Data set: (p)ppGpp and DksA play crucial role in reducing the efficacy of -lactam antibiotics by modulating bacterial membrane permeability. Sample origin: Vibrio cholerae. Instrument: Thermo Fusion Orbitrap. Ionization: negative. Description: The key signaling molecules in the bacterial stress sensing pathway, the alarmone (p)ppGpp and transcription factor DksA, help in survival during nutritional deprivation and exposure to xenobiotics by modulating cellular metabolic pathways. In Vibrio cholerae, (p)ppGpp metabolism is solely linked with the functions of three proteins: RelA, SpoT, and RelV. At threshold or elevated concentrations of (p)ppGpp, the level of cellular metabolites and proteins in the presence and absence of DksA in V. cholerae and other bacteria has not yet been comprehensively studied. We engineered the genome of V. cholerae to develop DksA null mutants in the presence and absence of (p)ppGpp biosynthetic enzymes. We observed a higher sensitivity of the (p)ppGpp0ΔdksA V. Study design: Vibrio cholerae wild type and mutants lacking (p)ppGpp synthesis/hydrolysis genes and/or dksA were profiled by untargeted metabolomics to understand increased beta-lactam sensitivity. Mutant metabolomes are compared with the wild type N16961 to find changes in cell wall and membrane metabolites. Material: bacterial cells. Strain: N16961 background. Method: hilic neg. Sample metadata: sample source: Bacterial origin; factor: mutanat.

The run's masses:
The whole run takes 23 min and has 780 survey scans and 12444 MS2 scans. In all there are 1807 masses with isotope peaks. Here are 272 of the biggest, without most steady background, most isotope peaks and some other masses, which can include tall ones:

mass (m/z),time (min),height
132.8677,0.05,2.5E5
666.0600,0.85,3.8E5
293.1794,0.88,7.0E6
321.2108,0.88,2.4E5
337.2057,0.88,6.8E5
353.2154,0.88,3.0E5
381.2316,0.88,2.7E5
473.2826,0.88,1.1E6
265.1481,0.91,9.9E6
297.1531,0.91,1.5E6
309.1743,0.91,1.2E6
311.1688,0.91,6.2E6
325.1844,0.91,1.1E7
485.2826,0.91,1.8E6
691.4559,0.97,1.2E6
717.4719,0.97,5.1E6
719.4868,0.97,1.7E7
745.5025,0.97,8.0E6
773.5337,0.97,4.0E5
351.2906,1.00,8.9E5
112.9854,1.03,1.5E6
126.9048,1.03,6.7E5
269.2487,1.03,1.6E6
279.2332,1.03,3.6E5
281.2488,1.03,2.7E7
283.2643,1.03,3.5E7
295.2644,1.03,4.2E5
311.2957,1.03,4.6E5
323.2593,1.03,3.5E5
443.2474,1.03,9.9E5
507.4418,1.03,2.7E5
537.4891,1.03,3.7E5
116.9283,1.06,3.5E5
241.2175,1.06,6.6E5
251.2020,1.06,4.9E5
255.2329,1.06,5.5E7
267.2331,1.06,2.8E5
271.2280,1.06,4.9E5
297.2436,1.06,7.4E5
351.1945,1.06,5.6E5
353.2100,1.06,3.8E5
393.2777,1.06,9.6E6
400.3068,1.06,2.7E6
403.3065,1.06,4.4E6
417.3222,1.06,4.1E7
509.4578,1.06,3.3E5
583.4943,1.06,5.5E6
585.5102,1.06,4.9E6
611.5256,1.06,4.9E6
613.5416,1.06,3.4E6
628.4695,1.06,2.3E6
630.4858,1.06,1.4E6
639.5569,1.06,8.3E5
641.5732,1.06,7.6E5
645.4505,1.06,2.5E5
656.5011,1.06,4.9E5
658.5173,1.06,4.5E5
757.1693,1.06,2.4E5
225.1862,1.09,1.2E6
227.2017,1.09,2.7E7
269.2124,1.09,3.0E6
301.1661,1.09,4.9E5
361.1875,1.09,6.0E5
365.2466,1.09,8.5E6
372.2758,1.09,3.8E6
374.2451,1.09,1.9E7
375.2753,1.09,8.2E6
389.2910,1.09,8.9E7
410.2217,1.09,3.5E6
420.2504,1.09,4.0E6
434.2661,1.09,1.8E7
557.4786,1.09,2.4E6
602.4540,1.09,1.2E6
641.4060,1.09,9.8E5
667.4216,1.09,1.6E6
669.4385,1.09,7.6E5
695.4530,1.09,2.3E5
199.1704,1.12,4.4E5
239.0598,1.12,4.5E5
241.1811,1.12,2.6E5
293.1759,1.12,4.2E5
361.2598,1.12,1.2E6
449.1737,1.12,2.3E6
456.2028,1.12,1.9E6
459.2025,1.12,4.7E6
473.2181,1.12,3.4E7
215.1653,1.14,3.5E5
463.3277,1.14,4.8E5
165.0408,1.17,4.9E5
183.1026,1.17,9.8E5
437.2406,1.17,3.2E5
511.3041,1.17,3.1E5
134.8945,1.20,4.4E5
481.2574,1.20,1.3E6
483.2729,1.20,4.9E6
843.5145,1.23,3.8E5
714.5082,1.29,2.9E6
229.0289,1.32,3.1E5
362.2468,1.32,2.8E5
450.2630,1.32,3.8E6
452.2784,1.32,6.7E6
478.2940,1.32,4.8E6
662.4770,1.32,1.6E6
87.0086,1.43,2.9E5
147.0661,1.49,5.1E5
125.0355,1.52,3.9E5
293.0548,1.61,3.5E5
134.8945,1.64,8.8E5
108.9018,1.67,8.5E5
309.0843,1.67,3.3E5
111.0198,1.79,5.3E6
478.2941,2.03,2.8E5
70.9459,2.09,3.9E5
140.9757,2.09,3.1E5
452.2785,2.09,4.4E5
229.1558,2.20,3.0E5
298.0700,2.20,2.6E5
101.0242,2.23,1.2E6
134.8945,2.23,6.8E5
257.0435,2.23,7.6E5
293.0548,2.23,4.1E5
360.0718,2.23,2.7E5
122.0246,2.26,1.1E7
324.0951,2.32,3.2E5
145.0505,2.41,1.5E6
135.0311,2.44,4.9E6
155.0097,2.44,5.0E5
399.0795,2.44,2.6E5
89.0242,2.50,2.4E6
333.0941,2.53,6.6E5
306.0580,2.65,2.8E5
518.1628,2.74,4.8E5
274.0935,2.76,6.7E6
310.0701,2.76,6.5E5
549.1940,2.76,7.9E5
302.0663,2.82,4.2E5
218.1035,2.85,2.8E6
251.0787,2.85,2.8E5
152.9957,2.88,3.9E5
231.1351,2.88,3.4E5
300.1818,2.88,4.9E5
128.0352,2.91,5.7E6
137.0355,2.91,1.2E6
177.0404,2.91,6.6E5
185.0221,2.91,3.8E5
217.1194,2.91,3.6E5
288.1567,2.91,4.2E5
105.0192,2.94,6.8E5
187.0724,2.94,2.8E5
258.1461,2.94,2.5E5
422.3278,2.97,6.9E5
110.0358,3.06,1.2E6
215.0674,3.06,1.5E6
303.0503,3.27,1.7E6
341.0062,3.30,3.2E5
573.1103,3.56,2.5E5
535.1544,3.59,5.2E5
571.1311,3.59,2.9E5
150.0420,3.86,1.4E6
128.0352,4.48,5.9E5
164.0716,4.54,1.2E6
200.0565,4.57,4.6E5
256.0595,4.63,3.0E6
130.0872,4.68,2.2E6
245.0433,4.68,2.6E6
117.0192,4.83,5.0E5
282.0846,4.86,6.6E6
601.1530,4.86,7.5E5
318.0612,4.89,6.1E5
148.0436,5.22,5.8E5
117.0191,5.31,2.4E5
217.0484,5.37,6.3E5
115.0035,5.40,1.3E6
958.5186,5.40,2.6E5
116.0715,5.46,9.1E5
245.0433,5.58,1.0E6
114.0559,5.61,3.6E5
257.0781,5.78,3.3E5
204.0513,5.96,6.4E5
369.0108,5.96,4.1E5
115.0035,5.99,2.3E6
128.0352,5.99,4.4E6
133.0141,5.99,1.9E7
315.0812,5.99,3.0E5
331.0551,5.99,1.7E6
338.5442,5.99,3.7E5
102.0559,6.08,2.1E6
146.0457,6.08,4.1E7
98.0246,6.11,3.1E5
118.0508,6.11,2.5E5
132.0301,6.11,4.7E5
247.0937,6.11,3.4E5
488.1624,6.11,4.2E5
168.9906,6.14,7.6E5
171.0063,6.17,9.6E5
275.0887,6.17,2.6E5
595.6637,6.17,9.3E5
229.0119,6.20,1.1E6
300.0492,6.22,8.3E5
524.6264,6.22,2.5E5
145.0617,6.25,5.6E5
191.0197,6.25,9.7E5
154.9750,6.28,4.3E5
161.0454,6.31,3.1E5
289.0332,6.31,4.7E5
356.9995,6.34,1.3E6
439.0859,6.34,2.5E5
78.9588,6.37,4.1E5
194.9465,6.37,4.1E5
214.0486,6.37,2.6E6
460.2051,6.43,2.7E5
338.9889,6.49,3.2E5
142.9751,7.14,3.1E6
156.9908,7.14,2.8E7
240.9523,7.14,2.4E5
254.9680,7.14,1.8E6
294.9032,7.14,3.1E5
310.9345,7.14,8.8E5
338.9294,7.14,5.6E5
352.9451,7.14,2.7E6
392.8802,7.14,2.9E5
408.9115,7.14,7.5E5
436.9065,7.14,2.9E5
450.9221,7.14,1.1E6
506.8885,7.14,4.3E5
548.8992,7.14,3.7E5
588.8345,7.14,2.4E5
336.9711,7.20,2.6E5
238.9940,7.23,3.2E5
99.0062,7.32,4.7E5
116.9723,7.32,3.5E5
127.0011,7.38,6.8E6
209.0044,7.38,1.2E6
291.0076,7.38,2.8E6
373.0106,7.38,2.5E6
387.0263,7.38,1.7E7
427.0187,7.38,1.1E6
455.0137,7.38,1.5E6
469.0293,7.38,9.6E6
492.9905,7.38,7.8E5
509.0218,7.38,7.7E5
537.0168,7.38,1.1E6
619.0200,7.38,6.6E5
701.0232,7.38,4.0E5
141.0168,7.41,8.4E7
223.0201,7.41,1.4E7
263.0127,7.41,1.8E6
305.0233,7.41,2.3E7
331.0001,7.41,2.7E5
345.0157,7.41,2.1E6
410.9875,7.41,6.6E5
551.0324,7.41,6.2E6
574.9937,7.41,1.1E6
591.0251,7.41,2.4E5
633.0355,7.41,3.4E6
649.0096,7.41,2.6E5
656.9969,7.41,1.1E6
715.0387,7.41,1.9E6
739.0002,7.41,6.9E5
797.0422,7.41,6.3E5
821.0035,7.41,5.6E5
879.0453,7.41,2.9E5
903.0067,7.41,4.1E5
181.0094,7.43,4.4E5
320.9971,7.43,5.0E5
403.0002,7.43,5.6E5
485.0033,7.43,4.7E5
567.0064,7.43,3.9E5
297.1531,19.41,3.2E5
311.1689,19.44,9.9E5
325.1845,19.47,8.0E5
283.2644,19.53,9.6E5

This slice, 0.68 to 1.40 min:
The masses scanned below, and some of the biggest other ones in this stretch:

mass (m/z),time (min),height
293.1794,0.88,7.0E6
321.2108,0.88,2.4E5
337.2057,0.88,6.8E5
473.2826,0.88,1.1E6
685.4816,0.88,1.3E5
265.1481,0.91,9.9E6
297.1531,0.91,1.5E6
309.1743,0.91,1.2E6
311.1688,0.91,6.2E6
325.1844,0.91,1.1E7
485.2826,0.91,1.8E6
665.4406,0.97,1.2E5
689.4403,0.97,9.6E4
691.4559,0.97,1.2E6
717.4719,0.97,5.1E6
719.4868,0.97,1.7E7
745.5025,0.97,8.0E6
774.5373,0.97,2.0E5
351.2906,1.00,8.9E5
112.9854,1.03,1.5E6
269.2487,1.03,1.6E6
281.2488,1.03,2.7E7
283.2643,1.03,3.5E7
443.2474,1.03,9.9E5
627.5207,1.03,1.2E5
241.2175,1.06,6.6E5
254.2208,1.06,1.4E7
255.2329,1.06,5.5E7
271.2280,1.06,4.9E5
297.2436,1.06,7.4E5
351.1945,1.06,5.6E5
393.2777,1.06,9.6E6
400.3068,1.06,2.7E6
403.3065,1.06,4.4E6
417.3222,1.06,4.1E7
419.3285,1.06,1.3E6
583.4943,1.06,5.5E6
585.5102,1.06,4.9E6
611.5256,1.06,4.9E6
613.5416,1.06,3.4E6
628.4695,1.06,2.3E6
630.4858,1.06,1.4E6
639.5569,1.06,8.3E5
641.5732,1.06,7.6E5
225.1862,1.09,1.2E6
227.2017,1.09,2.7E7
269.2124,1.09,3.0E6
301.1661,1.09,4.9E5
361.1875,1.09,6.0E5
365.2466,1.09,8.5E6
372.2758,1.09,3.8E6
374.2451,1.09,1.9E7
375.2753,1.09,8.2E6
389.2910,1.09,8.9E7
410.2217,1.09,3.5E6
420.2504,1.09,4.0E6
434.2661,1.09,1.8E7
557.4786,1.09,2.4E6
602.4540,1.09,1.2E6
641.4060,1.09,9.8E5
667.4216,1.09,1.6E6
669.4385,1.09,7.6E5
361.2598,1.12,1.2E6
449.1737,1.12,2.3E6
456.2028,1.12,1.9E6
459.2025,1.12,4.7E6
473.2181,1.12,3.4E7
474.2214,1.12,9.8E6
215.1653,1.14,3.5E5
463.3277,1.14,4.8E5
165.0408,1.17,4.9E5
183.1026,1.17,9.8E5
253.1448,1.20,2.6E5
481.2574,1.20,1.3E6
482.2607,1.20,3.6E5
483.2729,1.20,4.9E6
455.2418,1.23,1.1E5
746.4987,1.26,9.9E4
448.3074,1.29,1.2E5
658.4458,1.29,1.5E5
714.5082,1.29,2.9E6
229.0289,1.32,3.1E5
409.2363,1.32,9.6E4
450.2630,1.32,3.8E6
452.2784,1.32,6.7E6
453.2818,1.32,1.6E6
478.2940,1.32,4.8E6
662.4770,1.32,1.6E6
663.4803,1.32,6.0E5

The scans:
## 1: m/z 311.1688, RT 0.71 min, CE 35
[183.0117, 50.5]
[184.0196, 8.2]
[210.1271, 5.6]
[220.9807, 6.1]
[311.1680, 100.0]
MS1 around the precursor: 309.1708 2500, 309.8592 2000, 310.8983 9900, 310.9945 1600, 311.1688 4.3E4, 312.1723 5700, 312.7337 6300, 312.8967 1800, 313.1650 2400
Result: Ion formula probably C17H27O3S-. (p = 0.66).
Candidates for C17H28O3S [M-H]-, with the chance of each: 4-undecan-3-ylbenzenesulfonic acid, CCCCCCCCC(CC)c1ccc(S(=O)(=O)O)cc1 18%; 4-undecylbenzenesulfonic acid, CCCCCCCCCCCc1ccc(S(=O)(=O)O)cc1 10%; C11-LAS, CCCCCCC(CCCC)c1ccc(S(=O)(=O)O)cc1 5%; other 67%
Fragment ions: 183.0117 C8H7O3S- loss of C9H20; 184.0196 C8H8O3S-•; 311.1680 C17H27O3S- (precursor)

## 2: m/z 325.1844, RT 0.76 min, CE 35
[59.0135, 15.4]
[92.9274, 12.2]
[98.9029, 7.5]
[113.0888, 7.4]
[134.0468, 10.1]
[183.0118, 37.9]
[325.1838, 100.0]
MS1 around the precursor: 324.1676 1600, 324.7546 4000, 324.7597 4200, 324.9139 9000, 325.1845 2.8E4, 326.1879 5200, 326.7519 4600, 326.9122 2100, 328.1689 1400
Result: Tentatively 4-dodecan-6-ylbenzenesulfonic acid, CCCCCCC(CCCCC)c1ccc(S(=O)(=O)O)cc1 or a related isomer (C18H30O3S, [M-H]-). (p = 0.51). Class: Benzene and substituted derivatives. A better scan would help confirm this.
Fragment ions: 59.0135 C2H3O2-; 183.0118 C8H7O3S- loss of C10H22; 325.1838 C18H29O3S- (precursor)

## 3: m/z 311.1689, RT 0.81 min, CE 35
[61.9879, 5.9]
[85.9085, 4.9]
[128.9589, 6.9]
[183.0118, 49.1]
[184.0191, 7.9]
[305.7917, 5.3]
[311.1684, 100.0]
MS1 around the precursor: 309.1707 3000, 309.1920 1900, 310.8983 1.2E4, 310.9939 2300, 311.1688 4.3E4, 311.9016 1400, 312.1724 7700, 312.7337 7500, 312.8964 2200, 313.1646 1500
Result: Ion formula probably C17H27O3S-. (p = 0.73).
Fragment ions: 183.0118 C8H7O3S- loss of C9H20; 184.0191 C8H8O3S-•; 311.1684 C17H27O3S- (precursor)

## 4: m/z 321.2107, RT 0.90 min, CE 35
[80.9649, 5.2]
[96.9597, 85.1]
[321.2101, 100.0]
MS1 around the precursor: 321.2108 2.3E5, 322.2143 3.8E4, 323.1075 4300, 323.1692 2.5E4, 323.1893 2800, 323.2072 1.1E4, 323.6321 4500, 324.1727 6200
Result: C16H33O4S-; most likely C16H34O4S as [M-H]-. No structure assigned. (p = 0.98).
Fragment ions: 80.9649 HO3S-; 96.9597 HO4S-; 321.2101 C16H33O4S- (precursor)

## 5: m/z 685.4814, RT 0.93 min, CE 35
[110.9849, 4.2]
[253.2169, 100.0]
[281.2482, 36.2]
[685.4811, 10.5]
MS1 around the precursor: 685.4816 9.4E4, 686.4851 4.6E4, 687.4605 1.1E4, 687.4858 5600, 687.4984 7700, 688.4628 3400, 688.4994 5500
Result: C38H70O8P-; most likely C38H71O8P as [M-H]-. No structure assigned. (p = 0.99).
Candidates for C38H71O8P [M-H]-, with the chance of each: CCCCCCC=CCCCCCCCC(=O)OCC(COP(=O)(O)OC)OC(=O)CCCCCCCC=CCCCCCCCC 19%; CCCCCCC=CCCCCCCCC(=O)OC(COC(=O)CCCCCCCC=CCCCCCCCC)COP(=O)(O)OC (in silico) 6%; other 75%
Fragment ions: 110.9849 CH4O4P-; 253.2169 C16H29O2-; 281.2482 C18H33O2-; 685.4811 C38H70O8P- (precursor)

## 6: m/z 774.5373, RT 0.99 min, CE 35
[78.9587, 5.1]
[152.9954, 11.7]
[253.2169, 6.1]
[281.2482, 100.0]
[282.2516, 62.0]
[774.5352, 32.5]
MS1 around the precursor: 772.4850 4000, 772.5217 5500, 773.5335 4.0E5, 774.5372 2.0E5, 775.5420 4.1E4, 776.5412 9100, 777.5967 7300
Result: Ion formula probably C42H78O10P-.

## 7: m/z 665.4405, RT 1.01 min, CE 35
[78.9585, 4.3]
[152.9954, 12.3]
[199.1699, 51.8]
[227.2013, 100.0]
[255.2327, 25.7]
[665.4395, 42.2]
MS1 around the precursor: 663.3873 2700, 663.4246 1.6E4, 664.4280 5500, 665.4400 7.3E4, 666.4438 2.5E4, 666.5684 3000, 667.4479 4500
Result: [M-H]- of PG 14:0_14:0, C34H67O10P (rule-based lipid annotation).
Fragment ions: 78.9585 O3P-; 152.9954 C3H6O5P-; 199.1699 C12H23O2-; 227.2013 C14H27O2-; 255.2327 C16H31O2-; 665.4395 C34H66O10P- (precursor)

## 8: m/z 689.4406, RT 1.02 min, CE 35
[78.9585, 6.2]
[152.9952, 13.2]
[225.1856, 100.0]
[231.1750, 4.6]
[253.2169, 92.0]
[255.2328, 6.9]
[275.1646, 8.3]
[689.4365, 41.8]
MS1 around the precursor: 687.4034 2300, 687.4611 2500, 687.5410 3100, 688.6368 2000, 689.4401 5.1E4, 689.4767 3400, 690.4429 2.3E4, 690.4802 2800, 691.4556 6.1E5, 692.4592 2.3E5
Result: The fragments point to phosphatidylglycerol (or its isomer BMP): PG 14:1_16:1, C36H67O10P, [M-H]-.
Fragment ions: 78.9585 O3P-; 152.9952 C3H6O5P-; 225.1856 C14H25O2-; 231.1750 C16H23O-; 253.2169 C16H29O2-; 255.2328 C16H31O2-; 275.1646 C17H23O3-; 689.4365 C36H66O10P- (precursor)

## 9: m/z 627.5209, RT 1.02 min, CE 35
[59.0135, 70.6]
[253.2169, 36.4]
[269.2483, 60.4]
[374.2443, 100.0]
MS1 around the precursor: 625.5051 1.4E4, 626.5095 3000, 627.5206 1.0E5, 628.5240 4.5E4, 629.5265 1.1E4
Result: Ion formula probably C37H71O7-. (p = 0.75).
Fragment ions: 59.0135 C2H3O2-; 253.2169 C16H29O2-; 269.2483 C17H33O2-

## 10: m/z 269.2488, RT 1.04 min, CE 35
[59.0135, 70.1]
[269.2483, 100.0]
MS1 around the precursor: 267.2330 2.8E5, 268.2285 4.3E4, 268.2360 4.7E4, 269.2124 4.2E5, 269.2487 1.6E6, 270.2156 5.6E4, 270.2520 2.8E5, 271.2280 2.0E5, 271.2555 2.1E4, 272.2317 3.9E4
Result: Ion formula C17H33O2-; adduct and structure open. (p = 0.93).
Fragment ions: 59.0135 C2H3O2-; 269.2483 C17H33O2- (precursor)

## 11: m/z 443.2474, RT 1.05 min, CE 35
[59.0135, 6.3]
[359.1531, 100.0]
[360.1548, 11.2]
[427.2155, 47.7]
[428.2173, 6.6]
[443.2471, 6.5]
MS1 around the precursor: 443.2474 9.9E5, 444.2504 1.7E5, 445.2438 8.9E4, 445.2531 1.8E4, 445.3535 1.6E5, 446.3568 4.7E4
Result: Best formula C23H40O6S as [M-H]-; not identified further.
Fragment ions: 59.0135 C2H3O2-; 359.1531 C17H27O6S- loss of C6H12; 427.2155 C22H35O6S- loss of CH4; 443.2471 C23H39O6S- (precursor)

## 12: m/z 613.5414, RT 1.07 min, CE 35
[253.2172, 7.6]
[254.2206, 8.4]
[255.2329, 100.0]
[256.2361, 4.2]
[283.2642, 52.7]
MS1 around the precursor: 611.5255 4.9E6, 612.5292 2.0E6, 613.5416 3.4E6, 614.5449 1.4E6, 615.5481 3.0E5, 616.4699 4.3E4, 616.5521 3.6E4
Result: Ion formula C37H73O6-; adduct and structure open. (p = 0.97).
Fragment ions: 253.2172 C16H29O2-; 255.2329 C16H31O2-; 283.2642 C18H35O2-

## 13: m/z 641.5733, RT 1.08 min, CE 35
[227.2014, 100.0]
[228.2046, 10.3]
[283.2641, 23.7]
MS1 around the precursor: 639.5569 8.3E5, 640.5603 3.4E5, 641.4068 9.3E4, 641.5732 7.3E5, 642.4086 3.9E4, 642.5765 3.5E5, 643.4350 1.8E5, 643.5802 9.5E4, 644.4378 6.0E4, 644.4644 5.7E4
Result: Tentative formulas, best first: C39H77O6- 0.89. If C39H77O6-: fragments: 283.2641 C18H35O2-, 227.2014 C14H27O2-.

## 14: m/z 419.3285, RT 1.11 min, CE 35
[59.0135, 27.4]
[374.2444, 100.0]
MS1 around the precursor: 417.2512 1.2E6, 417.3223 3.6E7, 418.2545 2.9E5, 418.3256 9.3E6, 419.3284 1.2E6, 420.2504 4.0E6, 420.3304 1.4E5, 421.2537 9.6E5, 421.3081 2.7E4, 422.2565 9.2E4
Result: Ion formula probably C23H45O6-. What was isolated is the M+2 isotope of that ion.

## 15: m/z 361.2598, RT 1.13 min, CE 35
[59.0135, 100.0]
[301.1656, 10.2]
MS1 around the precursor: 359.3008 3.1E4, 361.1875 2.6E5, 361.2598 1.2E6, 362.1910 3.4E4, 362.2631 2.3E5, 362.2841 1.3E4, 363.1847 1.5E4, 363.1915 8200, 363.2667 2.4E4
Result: Ion formula C19H37O6-; adduct and structure open. (p = 0.97).
Fragment ions: 59.0135 C2H3O2-

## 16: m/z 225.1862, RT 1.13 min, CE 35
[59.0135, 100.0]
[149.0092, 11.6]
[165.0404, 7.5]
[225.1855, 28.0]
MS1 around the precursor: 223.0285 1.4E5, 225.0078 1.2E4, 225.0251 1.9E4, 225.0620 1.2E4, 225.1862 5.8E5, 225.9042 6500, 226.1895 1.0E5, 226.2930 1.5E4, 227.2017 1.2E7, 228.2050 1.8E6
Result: Ion formula C14H25O2-; adduct and structure open. (p = 0.95).
Fragment ions: 59.0135 C2H3O2- loss of C12H22; 225.1855 C14H25O2- (precursor)

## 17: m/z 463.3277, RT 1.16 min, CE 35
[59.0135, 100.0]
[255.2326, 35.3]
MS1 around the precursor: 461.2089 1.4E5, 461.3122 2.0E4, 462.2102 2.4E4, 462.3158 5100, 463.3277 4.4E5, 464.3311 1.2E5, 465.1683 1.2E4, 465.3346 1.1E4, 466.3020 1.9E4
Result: Ion formula C24H47O8-; adduct and structure open. This ion alone may not settle the call. (p = 0.96).
Fragment ions: 59.0135 C2H3O2-; 255.2326 C16H31O2-

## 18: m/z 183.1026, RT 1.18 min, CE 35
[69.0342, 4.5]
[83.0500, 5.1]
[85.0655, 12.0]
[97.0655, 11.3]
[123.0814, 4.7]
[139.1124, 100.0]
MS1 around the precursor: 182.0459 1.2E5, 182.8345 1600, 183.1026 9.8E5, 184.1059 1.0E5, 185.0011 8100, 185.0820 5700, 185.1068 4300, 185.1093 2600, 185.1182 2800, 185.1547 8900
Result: C10H15O3-; most likely C10H16O3 as [M-H]-. No structure assigned. (p = 0.98).
Fragment ions: 69.0342 C4H5O- loss of C6H10O2; 83.0500 C5H7O- loss of C5H8O2; 85.0655 C5H9O- loss of C5H6O2; 97.0655 C6H9O- loss of C4H6O2; 123.0814 C8H11O- loss of C2H4O2; 139.1124 C9H15O- loss of CO2

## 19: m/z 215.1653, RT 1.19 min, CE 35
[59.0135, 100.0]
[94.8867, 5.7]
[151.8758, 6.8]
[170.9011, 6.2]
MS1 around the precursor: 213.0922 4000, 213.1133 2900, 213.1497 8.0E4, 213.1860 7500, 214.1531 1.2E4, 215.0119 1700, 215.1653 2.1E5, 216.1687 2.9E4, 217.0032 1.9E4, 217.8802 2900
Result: C12H23O3-; most likely C12H24O3 as [M-H]-. No structure assigned. (p = 0.96).
Candidates for C12H24O3 [M-H]-, with the chance of each: 3-hydroxylauric acid, CCCCCCCCCC(O)CC(=O)O 32%; other 68%
Fragment ions: 59.0135 C2H3O2- loss of C10H20O

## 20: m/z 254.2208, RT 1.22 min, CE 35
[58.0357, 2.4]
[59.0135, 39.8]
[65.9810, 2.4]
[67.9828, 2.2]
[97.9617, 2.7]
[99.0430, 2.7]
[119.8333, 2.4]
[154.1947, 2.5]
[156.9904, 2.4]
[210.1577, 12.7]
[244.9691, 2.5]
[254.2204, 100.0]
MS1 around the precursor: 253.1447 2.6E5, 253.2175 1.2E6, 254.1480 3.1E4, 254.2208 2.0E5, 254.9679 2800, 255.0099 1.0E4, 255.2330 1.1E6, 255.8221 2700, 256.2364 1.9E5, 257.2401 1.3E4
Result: Ion formula C16H29O2-; adduct and structure open. What was isolated is the M+1 isotope of that ion. (p = 0.91)

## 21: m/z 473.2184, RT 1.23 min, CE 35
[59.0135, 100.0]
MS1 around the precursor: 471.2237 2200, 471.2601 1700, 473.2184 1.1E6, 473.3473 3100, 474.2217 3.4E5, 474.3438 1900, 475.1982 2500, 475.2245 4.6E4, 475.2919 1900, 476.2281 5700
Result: Ion formula probably C26H33O8-. A better scan would help confirm this. (p = 0.88).
Fragment ions: 59.0135 C2H3O2-

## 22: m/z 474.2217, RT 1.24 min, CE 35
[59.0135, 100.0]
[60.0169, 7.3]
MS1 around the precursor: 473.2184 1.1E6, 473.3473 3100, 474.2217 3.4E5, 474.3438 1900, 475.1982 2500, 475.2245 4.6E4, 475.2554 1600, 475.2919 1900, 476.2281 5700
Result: Ion formula probably C26H33O8-. What was isolated is the M+1 isotope of that ion. (p = 0.88)

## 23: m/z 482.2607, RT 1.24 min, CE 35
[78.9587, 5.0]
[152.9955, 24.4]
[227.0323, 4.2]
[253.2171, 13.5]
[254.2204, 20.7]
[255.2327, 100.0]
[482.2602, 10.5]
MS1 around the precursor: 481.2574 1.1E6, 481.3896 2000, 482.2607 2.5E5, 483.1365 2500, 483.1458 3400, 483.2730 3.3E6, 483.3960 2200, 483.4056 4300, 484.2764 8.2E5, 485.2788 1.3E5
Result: Probably LPG 16:1, C22H43O9P, as [M-H]-. What was isolated is the M+1 isotope of that ion. (p = 0.81)

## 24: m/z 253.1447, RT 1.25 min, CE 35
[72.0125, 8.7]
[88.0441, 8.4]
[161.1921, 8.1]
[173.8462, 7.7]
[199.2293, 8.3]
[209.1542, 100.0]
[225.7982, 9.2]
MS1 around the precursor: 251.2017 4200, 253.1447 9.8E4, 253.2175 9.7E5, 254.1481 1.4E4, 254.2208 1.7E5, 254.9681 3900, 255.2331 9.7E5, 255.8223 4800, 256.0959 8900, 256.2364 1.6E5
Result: C14H21O4-; most likely C14H22O4 as [M-H]-. No structure assigned. (p = 0.95).
Candidates for C14H22O4 [M-H]-, with the chance of each: C=C1C(=O)OC(CCCCCCCC)C1C(=O)O 34%; other 66%
Fragment ions: 209.1542 C13H21O2- loss of CO2

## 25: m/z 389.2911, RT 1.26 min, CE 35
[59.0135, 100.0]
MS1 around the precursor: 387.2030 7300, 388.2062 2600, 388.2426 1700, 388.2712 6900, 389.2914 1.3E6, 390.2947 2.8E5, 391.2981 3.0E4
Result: Ion formula C21H41O6-; adduct and structure open. A better scan would help confirm this. (p = 0.94).
Fragment ions: 59.0135 C2H3O2-

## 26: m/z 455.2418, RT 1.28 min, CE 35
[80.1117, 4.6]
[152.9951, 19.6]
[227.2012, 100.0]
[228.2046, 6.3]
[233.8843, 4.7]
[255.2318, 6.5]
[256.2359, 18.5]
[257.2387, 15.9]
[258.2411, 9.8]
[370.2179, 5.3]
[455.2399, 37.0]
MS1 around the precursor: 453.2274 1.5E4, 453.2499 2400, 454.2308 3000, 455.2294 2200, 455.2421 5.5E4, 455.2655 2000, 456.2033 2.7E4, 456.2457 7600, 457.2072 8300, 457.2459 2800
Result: Tentatively the lipid LPG 14:0 (C20H41O9P, [M-H]-). (p = 0.86).
Fragment ions: 152.9951 C3H6O5P-; 227.2012 C14H27O2-; 255.2318 C16H31O2-; 455.2399 C20H40O9P- (precursor)

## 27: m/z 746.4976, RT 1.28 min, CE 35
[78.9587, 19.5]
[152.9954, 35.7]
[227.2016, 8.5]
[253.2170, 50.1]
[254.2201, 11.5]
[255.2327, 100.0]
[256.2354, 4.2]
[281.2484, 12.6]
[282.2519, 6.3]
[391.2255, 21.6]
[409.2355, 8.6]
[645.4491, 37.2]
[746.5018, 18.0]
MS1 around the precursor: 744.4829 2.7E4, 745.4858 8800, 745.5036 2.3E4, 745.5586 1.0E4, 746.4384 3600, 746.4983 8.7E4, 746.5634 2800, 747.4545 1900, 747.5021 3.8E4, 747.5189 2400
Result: Ion formula C39H73NO10P-; adduct and structure open. (p = 0.99).
Fragment ions: 78.9587 O3P-; 152.9954 C3H6O5P-; 227.2016 C14H27O2-; 253.2170 C16H29O2-; 255.2327 C16H31O2-; 281.2484 C18H33O2-; 409.2355 C19H38O7P-; 645.4491 C35H66O8P- loss of C4H7NO2; 746.5018 C39H73NO10P- (precursor)

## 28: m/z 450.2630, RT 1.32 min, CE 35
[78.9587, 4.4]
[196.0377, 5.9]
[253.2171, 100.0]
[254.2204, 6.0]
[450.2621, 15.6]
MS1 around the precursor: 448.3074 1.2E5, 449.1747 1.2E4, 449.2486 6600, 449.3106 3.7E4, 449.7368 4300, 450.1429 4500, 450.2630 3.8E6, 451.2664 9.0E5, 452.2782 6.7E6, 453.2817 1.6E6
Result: Level 3: LPE 16:1 | C21H42NO7P | [M-H]-.
Fragment ions: 78.9587 O3P-; 196.0377 C5H11NO5P-; 253.2171 C16H29O2- loss of C5H12NO5P; 450.2621 C21H41NO7P- (precursor)

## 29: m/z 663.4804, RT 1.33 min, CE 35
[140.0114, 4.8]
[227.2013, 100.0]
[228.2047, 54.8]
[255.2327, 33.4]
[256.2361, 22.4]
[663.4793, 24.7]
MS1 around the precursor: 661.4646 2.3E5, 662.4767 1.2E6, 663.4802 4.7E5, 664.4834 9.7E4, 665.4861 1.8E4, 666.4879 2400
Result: Lipid PE 30:0 (C35H70NO8P, [M-H]-); chains and positions are not fixed. What was isolated is the M+1 isotope of that ion. (p = 0.92)

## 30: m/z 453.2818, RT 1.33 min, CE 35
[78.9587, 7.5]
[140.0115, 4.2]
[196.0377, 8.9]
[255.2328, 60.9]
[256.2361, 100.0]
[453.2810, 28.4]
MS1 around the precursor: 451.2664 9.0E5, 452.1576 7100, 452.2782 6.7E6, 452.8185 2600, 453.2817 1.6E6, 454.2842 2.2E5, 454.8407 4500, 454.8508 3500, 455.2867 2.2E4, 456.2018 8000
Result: Ion formula C21H43NO7P-; adduct and structure open. What was isolated is the M+1 isotope of that ion.

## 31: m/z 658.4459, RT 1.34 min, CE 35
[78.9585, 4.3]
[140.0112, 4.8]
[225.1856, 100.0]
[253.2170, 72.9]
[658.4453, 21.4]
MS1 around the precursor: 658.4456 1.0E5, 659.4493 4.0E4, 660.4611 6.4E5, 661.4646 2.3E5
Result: phosphatidylethanolamine; PE 14:1_16:1; C35H66NO8P; [M-H]-. Double-bond positions are not determined.
Fragment ions: 78.9585 O3P-; 140.0112 C2H7NO4P-; 225.1856 C14H25O2-; 253.2170 C16H29O2-; 658.4453 C35H65NO8P- (precursor)

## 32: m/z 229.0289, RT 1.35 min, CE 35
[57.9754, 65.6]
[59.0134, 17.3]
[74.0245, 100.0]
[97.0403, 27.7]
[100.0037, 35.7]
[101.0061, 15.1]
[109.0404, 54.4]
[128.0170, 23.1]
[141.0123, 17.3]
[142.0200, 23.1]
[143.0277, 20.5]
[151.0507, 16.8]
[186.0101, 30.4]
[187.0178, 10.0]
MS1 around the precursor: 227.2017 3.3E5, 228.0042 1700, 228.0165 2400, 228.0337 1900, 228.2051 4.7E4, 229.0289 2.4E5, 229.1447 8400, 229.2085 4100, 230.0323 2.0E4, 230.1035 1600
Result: C8H9N2O4S-; most likely C8H10N2O4S as [M-H]-. No structure assigned. (p = 0.98). Class: Carboxylic acids and derivatives.
Fragment ions: 57.9754 CNS- loss of C7H9NO4; 59.0134 C2H3O2- loss of C6H6N2O2S; 74.0245 C2H4NO2- loss of C6H5NO2S; 97.0403 C4H5N2O- loss of C4H4O3S; 100.0037 C3H2NO3- loss of C5H7NOS; 109.0404 C5H5N2O- loss of C3H4O3S; 128.0170 C5H6NOS- loss of C3H3NO3; 141.0123 C5H5N2OS- loss of C3H4O3; 142.0200 C5H6N2OS-•; 143.0277 C5H7N2OS- loss of C3H2O3; 151.0507 C7H7N2O2- loss of CH2O2S; 186.0101 C6H6N2O3S-•; 187.0178 C6H7N2O3S- loss of C2H2O

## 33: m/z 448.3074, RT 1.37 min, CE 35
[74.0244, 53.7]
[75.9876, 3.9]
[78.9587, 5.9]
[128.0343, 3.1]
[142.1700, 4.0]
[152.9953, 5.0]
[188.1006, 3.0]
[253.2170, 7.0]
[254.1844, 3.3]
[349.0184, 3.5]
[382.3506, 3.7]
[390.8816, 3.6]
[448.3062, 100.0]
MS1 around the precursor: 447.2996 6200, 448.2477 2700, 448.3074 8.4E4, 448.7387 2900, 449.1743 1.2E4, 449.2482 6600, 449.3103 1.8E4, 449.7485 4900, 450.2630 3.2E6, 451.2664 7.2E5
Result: Ion formula probably C26H42NO5-. (p = 0.89).
Fragment ions: 74.0244 C2H4NO2-; 128.0343 C5H6NO3-; 253.2170 C16H29O2- loss of C10H13NO3; 448.3062 C26H42NO5- (precursor)

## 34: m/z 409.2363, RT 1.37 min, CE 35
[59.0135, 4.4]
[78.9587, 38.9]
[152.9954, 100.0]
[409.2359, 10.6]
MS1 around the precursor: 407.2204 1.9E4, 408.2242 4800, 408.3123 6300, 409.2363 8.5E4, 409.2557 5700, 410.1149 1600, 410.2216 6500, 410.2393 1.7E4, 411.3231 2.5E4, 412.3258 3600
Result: Probably LPA 16:0, C19H39O7P, as [M-H]-. (p = 0.84).
Fragment ions: 59.0135 C2H3O2-; 78.9587 O3P-; 152.9954 C3H6O5P-; 409.2359 C19H38O7P- (precursor)

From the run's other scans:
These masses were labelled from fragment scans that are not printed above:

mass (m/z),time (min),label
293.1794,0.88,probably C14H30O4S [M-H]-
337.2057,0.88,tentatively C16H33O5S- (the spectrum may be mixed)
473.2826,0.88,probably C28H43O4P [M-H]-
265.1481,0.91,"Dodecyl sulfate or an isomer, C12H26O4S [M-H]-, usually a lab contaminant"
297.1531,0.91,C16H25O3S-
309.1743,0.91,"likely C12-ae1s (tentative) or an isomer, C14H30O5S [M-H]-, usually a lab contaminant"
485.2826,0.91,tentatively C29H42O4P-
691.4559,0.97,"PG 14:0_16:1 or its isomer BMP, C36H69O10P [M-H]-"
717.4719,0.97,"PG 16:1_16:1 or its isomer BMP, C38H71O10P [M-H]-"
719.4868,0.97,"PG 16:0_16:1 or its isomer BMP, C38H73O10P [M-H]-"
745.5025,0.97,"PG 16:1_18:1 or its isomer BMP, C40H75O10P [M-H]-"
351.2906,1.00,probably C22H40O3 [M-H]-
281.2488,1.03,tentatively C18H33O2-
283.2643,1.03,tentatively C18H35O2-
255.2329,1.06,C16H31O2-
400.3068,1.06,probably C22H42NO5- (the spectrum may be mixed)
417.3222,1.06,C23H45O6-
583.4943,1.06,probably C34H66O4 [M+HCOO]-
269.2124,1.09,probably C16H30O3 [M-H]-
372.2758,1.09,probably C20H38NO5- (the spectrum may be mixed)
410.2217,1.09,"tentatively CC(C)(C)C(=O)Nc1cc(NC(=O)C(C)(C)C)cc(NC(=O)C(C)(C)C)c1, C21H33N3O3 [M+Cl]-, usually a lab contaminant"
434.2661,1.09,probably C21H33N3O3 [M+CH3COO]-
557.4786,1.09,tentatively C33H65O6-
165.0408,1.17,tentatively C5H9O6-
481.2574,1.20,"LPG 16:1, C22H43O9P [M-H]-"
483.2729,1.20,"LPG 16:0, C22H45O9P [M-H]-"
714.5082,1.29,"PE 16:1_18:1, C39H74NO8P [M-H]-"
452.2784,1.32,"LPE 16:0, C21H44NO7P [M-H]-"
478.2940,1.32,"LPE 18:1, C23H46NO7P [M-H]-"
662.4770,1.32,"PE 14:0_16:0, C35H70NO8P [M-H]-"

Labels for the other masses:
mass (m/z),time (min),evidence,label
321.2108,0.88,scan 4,probably C16H34O4S [M-H]-
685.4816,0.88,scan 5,probably C38H71O8P [M-H]-
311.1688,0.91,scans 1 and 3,tentatively C17H27O3S-
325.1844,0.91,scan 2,"tentatively 4-dodecan-6-ylbenzenesulfonic acid or an isomer, C18H30O3S [M-H]-, usually a lab contaminant"
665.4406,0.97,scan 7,"PG 14:0_14:0 or its isomer BMP, C34H67O10P [M-H]-"
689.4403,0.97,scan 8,"PG 14:1_16:1 or its isomer BMP, C36H67O10P [M-H]-"
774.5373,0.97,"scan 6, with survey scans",probably an isotope peak of 773.5337
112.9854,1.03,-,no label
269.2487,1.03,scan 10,C17H33O2-
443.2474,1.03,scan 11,probably C23H40O6S [M-H]-
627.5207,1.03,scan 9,tentatively C37H71O7-
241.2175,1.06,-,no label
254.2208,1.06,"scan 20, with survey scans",probably an isotope peak of 253.2176
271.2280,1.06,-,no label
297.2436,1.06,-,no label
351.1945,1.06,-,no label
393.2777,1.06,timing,probably [M+Cl]- of the molecule that gives 417.3222 (C21H42O4)
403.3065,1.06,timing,probably [M+HCOO]- of the molecule that gives 417.3222 (C21H42O4)
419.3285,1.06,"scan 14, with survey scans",probably an isotope peak of 417.3222
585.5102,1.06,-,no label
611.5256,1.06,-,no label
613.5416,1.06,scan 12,C37H73O6-
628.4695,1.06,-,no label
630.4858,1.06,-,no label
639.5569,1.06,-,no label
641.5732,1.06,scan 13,no label
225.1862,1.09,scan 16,C14H25O2-
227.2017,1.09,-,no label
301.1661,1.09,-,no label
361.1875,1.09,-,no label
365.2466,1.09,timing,probably [M+Cl]- of the molecule that gives 389.2910 (C19H38O4)
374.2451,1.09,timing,"probably [M-H]- of the molecule that gives 410.2217 (C21H33N3O3), usually a lab contaminant"
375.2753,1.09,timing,probably [M+HCOO]- of the molecule that gives 389.2910 (C19H38O4)
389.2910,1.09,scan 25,"probably C21H41O6-, which with 375.2753 and 365.2466 fits [M+CH3COO]- of C19H38O4"
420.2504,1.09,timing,"probably [M+HCOO]- of the molecule that gives 410.2217 (C21H33N3O3), usually a lab contaminant"
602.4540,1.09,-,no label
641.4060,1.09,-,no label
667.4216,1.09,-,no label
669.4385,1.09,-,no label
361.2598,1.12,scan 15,C19H37O6-
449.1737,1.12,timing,probably [M+Cl]- of the molecule that gives 473.2181 (tentatively C24H30O6)
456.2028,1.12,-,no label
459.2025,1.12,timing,probably [M+HCOO]- of the molecule that gives 473.2181 (tentatively C24H30O6)
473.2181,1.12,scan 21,"tentatively C26H33O8-, which with 459.2025 and 449.1737 fits [M+CH3COO]- of C24H30O6"
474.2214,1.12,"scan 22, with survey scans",probably an isotope peak of 473.2181
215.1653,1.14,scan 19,probably C12H24O3 [M-H]-
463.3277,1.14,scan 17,probably C24H47O8-
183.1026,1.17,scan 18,probably C10H16O3 [M-H]-
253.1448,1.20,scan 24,probably C14H22O4 [M-H]-
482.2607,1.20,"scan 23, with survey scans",probably an isotope peak of 481.2574
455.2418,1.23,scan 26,"tentatively LPG 14:0, C20H41O9P [M-H]-"
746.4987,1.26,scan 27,C39H73NO10P-
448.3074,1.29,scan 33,tentatively C26H42NO5-
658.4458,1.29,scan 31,"PE 14:1_16:1, C35H66NO8P [M-H]-"
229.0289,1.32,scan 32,probably C8H10N2O4S [M-H]-
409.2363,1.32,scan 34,"likely LPA 16:0, C19H39O7P [M-H]-"
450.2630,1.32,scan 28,"LPE 16:1, C21H42NO7P [M-H]-"
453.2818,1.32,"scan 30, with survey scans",probably an isotope peak of 452.2784
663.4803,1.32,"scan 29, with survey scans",probably an isotope peak of 662.4770

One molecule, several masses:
- At 1.06 min, 3 masses probably come from one molecule, C21H42O4: 417.3222 [M+CH3COO]-, 403.3065 [M+HCOO]- and 393.2777 [M+Cl]-.
- At 1.09 min, 3 masses probably come from one molecule, tentatively CC(C)(C)C(=O)Nc1cc(NC(=O)C(C)(C)C)cc(NC(=O)C(C)(C)C)c1 (C21H33N3O3), usually a lab contaminant: 410.2217 [M+Cl]-, 374.2451 [M-H]- and 420.2504 [M+HCOO]-.
- At 1.09 min, 3 masses probably come from one molecule, C19H38O4: 389.2910 [M+CH3COO]-, 375.2753 [M+HCOO]- and 365.2466 [M+Cl]-.
- At 1.12 min, 3 masses probably come from one molecule, C24H30O6: 473.2181 [M+CH3COO]-, 459.2025 [M+HCOO]- and 449.1737 [M+Cl]-.